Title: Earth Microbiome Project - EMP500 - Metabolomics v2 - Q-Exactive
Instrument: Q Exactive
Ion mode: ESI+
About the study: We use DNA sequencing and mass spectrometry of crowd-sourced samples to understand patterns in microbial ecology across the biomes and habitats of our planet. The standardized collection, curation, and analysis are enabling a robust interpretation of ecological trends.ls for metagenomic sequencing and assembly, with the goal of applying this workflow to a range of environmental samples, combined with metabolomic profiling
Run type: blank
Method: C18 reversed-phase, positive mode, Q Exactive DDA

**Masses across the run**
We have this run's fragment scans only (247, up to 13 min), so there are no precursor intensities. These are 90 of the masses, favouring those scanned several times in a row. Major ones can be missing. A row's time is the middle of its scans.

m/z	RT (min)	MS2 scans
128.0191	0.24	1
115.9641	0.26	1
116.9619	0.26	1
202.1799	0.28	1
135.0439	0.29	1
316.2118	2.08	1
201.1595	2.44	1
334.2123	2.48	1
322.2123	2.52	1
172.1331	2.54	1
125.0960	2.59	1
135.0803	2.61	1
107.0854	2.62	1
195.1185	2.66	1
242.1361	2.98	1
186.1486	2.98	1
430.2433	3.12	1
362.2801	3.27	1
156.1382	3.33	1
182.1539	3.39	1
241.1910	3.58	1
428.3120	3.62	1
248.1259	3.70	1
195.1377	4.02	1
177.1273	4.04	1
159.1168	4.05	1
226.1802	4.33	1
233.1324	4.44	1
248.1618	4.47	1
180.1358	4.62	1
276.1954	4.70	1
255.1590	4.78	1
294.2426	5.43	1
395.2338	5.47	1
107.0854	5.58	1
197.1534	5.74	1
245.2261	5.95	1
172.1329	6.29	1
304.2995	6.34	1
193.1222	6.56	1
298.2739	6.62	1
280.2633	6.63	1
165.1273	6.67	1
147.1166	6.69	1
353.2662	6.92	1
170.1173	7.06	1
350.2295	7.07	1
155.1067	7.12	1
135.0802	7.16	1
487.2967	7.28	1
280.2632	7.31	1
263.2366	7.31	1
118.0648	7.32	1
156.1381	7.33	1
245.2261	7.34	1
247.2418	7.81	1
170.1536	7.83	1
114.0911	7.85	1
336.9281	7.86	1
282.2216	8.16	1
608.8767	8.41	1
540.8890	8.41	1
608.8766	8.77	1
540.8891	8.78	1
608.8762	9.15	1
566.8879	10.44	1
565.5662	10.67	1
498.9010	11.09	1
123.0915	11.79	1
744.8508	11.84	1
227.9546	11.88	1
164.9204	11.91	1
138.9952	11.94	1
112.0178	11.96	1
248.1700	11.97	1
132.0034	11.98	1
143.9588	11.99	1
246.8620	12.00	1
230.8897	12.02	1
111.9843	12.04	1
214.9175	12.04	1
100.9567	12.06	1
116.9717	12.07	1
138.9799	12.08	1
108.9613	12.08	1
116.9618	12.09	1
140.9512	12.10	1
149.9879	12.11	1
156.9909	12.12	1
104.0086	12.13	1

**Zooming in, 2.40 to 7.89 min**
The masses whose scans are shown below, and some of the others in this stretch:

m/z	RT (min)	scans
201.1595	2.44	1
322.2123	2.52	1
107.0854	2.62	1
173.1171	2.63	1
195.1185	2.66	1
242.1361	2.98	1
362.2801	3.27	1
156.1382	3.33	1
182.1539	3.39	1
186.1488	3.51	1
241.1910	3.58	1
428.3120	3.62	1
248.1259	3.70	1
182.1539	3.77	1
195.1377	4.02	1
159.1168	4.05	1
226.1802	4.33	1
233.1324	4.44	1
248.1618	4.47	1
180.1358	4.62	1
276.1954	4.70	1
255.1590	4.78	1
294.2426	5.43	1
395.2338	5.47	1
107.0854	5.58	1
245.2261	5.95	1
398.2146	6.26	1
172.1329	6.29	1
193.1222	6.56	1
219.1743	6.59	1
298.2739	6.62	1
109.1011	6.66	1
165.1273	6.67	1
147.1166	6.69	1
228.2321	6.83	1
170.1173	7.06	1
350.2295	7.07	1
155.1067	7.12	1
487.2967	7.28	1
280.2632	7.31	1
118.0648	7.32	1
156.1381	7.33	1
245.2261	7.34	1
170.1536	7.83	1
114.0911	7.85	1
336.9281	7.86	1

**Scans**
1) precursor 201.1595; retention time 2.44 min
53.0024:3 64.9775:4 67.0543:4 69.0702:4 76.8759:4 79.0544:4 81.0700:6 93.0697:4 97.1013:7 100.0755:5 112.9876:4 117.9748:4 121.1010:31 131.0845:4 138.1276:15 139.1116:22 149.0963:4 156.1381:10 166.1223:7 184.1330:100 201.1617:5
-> [M+H]+ of C10H20N2O2; best candidate, uncertain: decanediamide, NC(=O)CCCCCCCCC(N)=O. Likely class: Fatty Acyls.
Possible structures for C10H20N2O2 [M+H]+ (probability): decanediamide, NC(=O)CCCCCCCCC(N)=O (62%) | 2-methylnonanediamide, CC(CCCCCCC(N)=O)C(N)=O (3%) | none of these (35%)
Peaks: 69.0702 C5H9+ | 79.0544 C6H7+ | 81.0700 C6H9+ | 97.1013 C7H13+ | 100.0755 C5H10NO+ | 121.1010 C9H13+ | 138.1276 C9H16N+ (CH5NO2 lost) | 139.1116 C9H15O+ (CH6N2O lost) | 156.1381 C9H18NO+ (CH3NO lost) | 166.1223 C10H16NO+ (H2O + NH3 lost) | 184.1330 C10H18NO2+ (NH3 lost) | 201.1617 C10H21N2O2+ precursor

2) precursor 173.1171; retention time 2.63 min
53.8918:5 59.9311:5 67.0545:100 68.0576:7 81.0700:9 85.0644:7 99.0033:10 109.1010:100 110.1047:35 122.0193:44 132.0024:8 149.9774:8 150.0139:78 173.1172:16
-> Likely formula C9H16O3 ([M+H]+, ion C9H17O3+). This scan alone may not settle the call.
Peaks: 67.0545 C5H7+ | 81.0700 C6H9+ (C3H8O3 lost) | 85.0644 C5H9O+ (C4H8O2 lost) | 109.1010 C8H13+ (CH2O2 + H2O lost) | 173.1172 C9H17O3+ precursor

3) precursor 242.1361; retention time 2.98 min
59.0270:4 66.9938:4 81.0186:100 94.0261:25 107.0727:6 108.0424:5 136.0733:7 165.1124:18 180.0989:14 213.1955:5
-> Low-mass fragments fit 165.1124 C7H17O4+. Formula candidates: C10H21NNaO4+, score 0.19. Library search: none.

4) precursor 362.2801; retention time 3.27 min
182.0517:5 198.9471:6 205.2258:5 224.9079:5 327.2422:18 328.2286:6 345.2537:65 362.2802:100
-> Tentative composition C21H36N3O2+.
Peaks: 327.2422 C21H31N2O+ (H2O + NH3 lost) | 345.2537 C21H33N2O2+ (NH3 lost) | 362.2802 C21H36N3O2+ precursor

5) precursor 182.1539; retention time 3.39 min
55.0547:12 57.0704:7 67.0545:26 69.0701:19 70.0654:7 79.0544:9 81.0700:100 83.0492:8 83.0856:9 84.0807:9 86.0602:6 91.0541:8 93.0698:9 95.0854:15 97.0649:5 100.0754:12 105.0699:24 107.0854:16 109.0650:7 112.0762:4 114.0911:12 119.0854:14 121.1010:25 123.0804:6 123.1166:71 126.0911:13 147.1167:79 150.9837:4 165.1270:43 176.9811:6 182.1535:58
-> Ion formula C11H20NO+; adduct and structure open.
Peaks: 55.0547 C4H7+ | 57.0704 C4H9+ | 67.0545 C5H7+ | 69.0701 C5H9+ | 70.0654 C4H8N+ | 79.0544 C6H7+ | 81.0700 C6H9+ | 83.0492 C5H7O+ (C6H13N lost) | 83.0856 C6H11+ (C5H9NO lost) | 84.0807 C5H10N+ (C6H10O lost) | 86.0602 C4H8NO+ (C7H12 lost) | 91.0541 C7H7+ | 93.0698 C7H9+ (C4H11NO lost) | 95.0854 C7H11+ (C4H9NO lost) | 97.0649 C6H9O+ (C5H11N lost) | 100.0754 C5H10NO+ (C6H10 lost) | 105.0699 C8H9+ | 107.0854 C8H11+ (C3H9NO lost) | 109.0650 C7H9O+ (C4H11N lost) | 112.0762 C6H10NO+ (C5H10 lost) | 114.0911 C6H12NO+ (C5H8 lost) | 119.0854 C9H11+ | 121.1010 C9H13+ (C2H7NO lost) | 123.0804 C8H11O+ (C3H9N lost) | 123.1166 C9H15+ (C2H5NO lost) | 126.0911 C7H12NO+ (C4H8 lost) | 147.1167 C11H15+ (H2O + NH3 lost) | 165.1270 C11H17O+ (NH3 lost) | 182.1535 C11H20NO+ precursor

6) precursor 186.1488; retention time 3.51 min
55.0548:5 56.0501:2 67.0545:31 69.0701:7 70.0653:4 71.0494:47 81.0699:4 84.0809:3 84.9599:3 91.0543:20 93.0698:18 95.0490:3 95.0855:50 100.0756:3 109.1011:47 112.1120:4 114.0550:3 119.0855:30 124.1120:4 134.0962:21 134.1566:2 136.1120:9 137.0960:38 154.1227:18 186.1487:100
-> Ion formula C10H20NO2+; adduct and structure open.
Peaks: 55.0548 C4H7+ | 56.0501 C3H6N+ | 67.0545 C5H7+ | 69.0701 C5H9+ | 70.0653 C4H8N+ | 71.0494 C4H7O+ | 81.0699 C6H9+ | 84.0809 C5H10N+ | 91.0543 C7H7+ | 93.0698 C7H9+ | 95.0490 C6H7O+ | 95.0855 C7H11+ (C3H9NO2 lost) | 100.0756 C5H10NO+ (C5H10O lost) | 109.1011 C8H13+ (C2H7NO2 lost) | 112.1120 C7H14N+ (C3H6O2 lost) | 114.0550 C5H8NO2+ (C5H12 lost) | 119.0855 C9H11+ | 124.1120 C8H14N+ (C2H6O2 lost) | 134.0962 C9H12N+ | 136.1120 C9H14N+ | 137.0960 C9H13O+ | 154.1227 C9H16NO+ (CH4O lost) | 186.1487 C10H20NO2+ precursor

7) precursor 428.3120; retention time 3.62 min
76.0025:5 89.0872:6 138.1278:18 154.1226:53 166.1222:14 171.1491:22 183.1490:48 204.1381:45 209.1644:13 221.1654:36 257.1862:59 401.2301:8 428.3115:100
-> Formula candidates: C22H42N3O5+, score 0.62. If right, neutral C22H41N3O5, [M+H]+. Under C22H42N3O5+: assigned product ions: 257.1862 C13H25N2O3+, 221.1654 C13H21N2O+, 209.1644 C12H21N2O+, 204.1381 C13H18NO+, 183.1490 C10H19N2O+, 171.1491 C9H19N2O+, 166.1222 C10H16NO+, 154.1226 C9H16NO+, 138.1278 C9H16N+, 76.0025 CH2NO3+. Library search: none.

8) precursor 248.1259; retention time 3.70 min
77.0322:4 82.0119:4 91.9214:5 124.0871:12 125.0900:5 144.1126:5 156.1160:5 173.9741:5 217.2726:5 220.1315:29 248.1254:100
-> Mass differences fit CO to 220.1315. Low-mass fragments fit 144.1126 C6H14N3O+, 124.0871 C6H10N3+. No confident formula. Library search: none.

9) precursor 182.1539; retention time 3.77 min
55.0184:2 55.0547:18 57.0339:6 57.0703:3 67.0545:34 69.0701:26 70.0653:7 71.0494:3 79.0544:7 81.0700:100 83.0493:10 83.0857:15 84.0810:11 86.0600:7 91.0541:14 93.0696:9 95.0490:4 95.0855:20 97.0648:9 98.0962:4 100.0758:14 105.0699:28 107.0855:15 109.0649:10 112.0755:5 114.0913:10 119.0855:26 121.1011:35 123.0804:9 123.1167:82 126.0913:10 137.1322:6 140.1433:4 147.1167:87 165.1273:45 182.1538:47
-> Ion formula C11H20NO+; adduct and structure open.
Peaks: 55.0547 C4H7+ | 57.0339 C3H5O+ | 67.0545 C5H7+ | 69.0701 C5H9+ | 70.0653 C4H8N+ | 79.0544 C6H7+ | 81.0700 C6H9+ | 83.0493 C5H7O+ (C6H13N lost) | 83.0857 C6H11+ (C5H9NO lost) | 84.0810 C5H10N+ (C6H10O lost) | 86.0600 C4H8NO+ (C7H12 lost) | 91.0541 C7H7+ | 93.0696 C7H9+ (C4H11NO lost) | 95.0855 C7H11+ (C4H9NO lost) | 97.0648 C6H9O+ (C5H11N lost) | 98.0962 C6H12N+ (C5H8O lost) | 100.0758 C5H10NO+ (C6H10 lost) | 105.0699 C8H9+ | 107.0855 C8H11+ (C3H9NO lost) | 109.0649 C7H9O+ (C4H11N lost) | 112.0755 C6H10NO+ (C5H10 lost) | 114.0913 C6H12NO+ (C5H8 lost) | 119.0855 C9H11+ | 121.1011 C9H13+ (C2H7NO lost) | 123.0804 C8H11O+ (C3H9N lost) | 123.1167 C9H15+ (C2H5NO lost) | 126.0913 C7H12NO+ (C4H8 lost) | 137.1322 C10H17+ (CH3NO lost) | 147.1167 C11H15+ (H2O + NH3 lost) | 165.1273 C11H17O+ (NH3 lost) | 182.1538 C11H20NO+ precursor

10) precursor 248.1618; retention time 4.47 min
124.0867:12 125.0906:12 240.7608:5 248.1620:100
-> Ion formula C13H23NNaO2+; adduct and structure open. Another ion of the same compound would help confirm this.

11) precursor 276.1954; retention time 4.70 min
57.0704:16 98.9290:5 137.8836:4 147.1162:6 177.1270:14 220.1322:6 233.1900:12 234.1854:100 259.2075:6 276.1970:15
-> Ion formula C17H26NO2+; adduct and structure open.
Peaks: 57.0704 C4H9+ | 147.1162 C11H15+ | 177.1270 C12H17O+ (C5H9NO lost) | 220.1322 C13H18NO2+ (C4H8 lost) | 233.1900 C16H25O+ (HNCO lost) | 234.1854 C15H24NO+ (C2H2O lost) | 276.1970 C17H26NO2+ precursor

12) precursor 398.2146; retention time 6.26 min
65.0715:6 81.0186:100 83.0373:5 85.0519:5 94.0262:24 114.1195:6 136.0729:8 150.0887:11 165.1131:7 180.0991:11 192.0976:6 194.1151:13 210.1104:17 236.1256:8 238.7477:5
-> Low-mass fragments fit 165.1131 C8H13N4+. Formula candidates: C18H33NNaO7+, score 0.47. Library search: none.

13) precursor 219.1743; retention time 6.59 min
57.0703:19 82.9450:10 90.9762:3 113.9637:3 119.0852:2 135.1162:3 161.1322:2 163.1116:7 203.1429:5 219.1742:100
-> Likely formula C15H22O ([M+H]+, ion C15H23O+).
Possible structures (probability): 3,5-Di-tert-butylbenzaldehyde, CC(C)(C)c1cc(C=O)cc(C(C)(C)C)c1 as [M+H]+ (37%) | 3,5-Di-tert-butyl-4-hydroxybenzyl alcohol, CC(C)(C)c1cc(CO)cc(C(C)(C)C)c1O as [M+H-H2O]+ (5%) | none of these (58%)
Peaks: 57.0703 C4H9+ | 119.0852 C9H11+ | 135.1162 C10H15+ (C5H8O lost) | 161.1322 C12H17+ (C3H6O lost) | 163.1116 C11H15O+ (C4H8 lost) | 203.1429 C14H19O+ (CH4 lost) | 219.1742 C15H23O+ precursor

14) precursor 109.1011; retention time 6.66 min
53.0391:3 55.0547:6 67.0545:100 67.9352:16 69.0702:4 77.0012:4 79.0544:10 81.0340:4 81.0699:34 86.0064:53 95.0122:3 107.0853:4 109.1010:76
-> Tentative composition C8H13+. Possibly formed in the source.
Peaks: 55.0547 C4H7+ (C4H6 lost) | 67.0545 C5H7+ (C3H6 lost) | 79.0544 C6H7+ (C2H6 lost) | 81.0699 C6H9+ (C2H4 lost) | 109.1010 C8H13+ precursor

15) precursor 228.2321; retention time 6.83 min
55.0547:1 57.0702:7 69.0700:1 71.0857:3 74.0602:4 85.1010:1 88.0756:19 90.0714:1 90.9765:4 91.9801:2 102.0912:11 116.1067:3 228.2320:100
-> Tetradecanamide, CCCCCCCCCCCCCC(N)=O or a close isomer (C14H29NO, [M+H]+).
Peaks: 55.0547 C4H7+ | 57.0702 C4H9+ | 69.0700 C5H9+ | 71.0857 C5H11+ | 74.0602 C3H8NO+ | 85.1010 C6H13+ | 88.0756 C4H10NO+ | 102.0912 C5H12NO+ | 116.1067 C6H14NO+ | 228.2320 C14H30NO+ precursor

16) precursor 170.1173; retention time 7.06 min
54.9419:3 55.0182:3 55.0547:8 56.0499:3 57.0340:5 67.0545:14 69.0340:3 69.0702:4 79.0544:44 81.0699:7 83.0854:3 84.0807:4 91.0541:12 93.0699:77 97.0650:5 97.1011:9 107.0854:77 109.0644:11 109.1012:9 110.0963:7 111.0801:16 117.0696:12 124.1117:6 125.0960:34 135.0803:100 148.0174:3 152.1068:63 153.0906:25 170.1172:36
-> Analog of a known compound (NCC1(CC(=O)O)CC2CCCC21); mass difference -14.0157, -CH2. Ion C9H16NO2+, neutral C9H15NO2. The link is tentative.
Peaks: 67.0545 C5H7+ | 69.0340 C4H5O+ | 79.0544 C6H7+ (C3H9NO2 lost) | 81.0699 C6H9+ (C3H7NO2 lost) | 91.0541 C7H7+ | 93.0699 C7H9+ (C2H7NO2 lost) | 107.0854 C8H11+ (CH5NO2 lost) | 110.0963 C7H12N+ (C2H4O2 lost) | 111.0801 C7H11O+ (C2H5NO lost) | 117.0696 C9H9+ (2 H2O + NH3 lost) | 124.1117 C8H14N+ (CH2O2 lost) | 125.0960 C8H13O+ (CH3NO lost) | 135.0803 C9H11O+ (H2O + NH3 lost) | 152.1068 C9H14NO+ (H2O lost) | 153.0906 C9H13O2+ (NH3 lost) | 170.1172 C9H16NO2+ precursor

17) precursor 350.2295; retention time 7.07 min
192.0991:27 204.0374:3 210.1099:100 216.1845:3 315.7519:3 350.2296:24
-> Ion formula C18H33NNaO4+; adduct and structure open.
Peaks: 192.0991 C9H15NNaO2+ | 210.1099 C9H17NNaO3+ | 350.2296 C18H33NNaO4+ precursor

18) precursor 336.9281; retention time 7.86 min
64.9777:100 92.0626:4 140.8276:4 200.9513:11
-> Likely inorganic or metal-containing ion.

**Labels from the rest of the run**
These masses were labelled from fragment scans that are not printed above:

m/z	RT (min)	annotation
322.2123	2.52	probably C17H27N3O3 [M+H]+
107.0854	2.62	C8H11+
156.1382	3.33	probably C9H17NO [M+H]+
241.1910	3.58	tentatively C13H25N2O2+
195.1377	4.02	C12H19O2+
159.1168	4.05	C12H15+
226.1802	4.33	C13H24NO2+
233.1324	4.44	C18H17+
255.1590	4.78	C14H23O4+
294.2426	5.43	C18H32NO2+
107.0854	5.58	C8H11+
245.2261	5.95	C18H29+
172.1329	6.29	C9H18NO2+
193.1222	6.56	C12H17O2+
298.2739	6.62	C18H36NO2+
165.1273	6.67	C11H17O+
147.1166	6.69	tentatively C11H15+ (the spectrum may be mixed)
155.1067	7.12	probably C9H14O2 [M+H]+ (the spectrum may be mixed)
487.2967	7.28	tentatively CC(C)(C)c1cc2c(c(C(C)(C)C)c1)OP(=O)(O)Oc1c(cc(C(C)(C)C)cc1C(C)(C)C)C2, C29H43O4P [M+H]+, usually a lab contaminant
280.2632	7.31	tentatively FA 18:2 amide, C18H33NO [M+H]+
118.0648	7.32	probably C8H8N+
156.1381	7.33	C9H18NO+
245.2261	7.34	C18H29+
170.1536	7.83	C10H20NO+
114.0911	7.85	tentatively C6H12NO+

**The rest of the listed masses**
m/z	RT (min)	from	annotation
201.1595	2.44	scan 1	tentatively decanediamide, C10H20N2O2 [M+H]+
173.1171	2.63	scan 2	probably C9H16O3 [M+H]+
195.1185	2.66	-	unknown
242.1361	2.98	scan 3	unknown
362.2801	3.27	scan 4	tentatively C21H36N3O2+
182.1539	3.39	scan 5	C11H20NO+
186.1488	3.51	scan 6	C10H20NO2+
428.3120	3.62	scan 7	unknown
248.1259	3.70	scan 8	unknown
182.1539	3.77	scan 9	C11H20NO+
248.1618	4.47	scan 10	probably C13H23NNaO2+
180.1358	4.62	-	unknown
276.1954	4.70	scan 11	C17H26NO2+
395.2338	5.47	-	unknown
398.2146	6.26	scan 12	unknown
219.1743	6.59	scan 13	probably C15H22O [M+H]+
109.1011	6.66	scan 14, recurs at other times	tentatively C8H13+ (perhaps background, or a peak's tail)
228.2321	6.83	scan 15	Tetradecanamide or an isomer, C14H29NO [M+H]+, usually a lab contaminant
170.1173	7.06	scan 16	C9H16NO2+
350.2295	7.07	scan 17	C18H33NNaO4+
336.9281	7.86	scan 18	probably an inorganic or metal-containing ion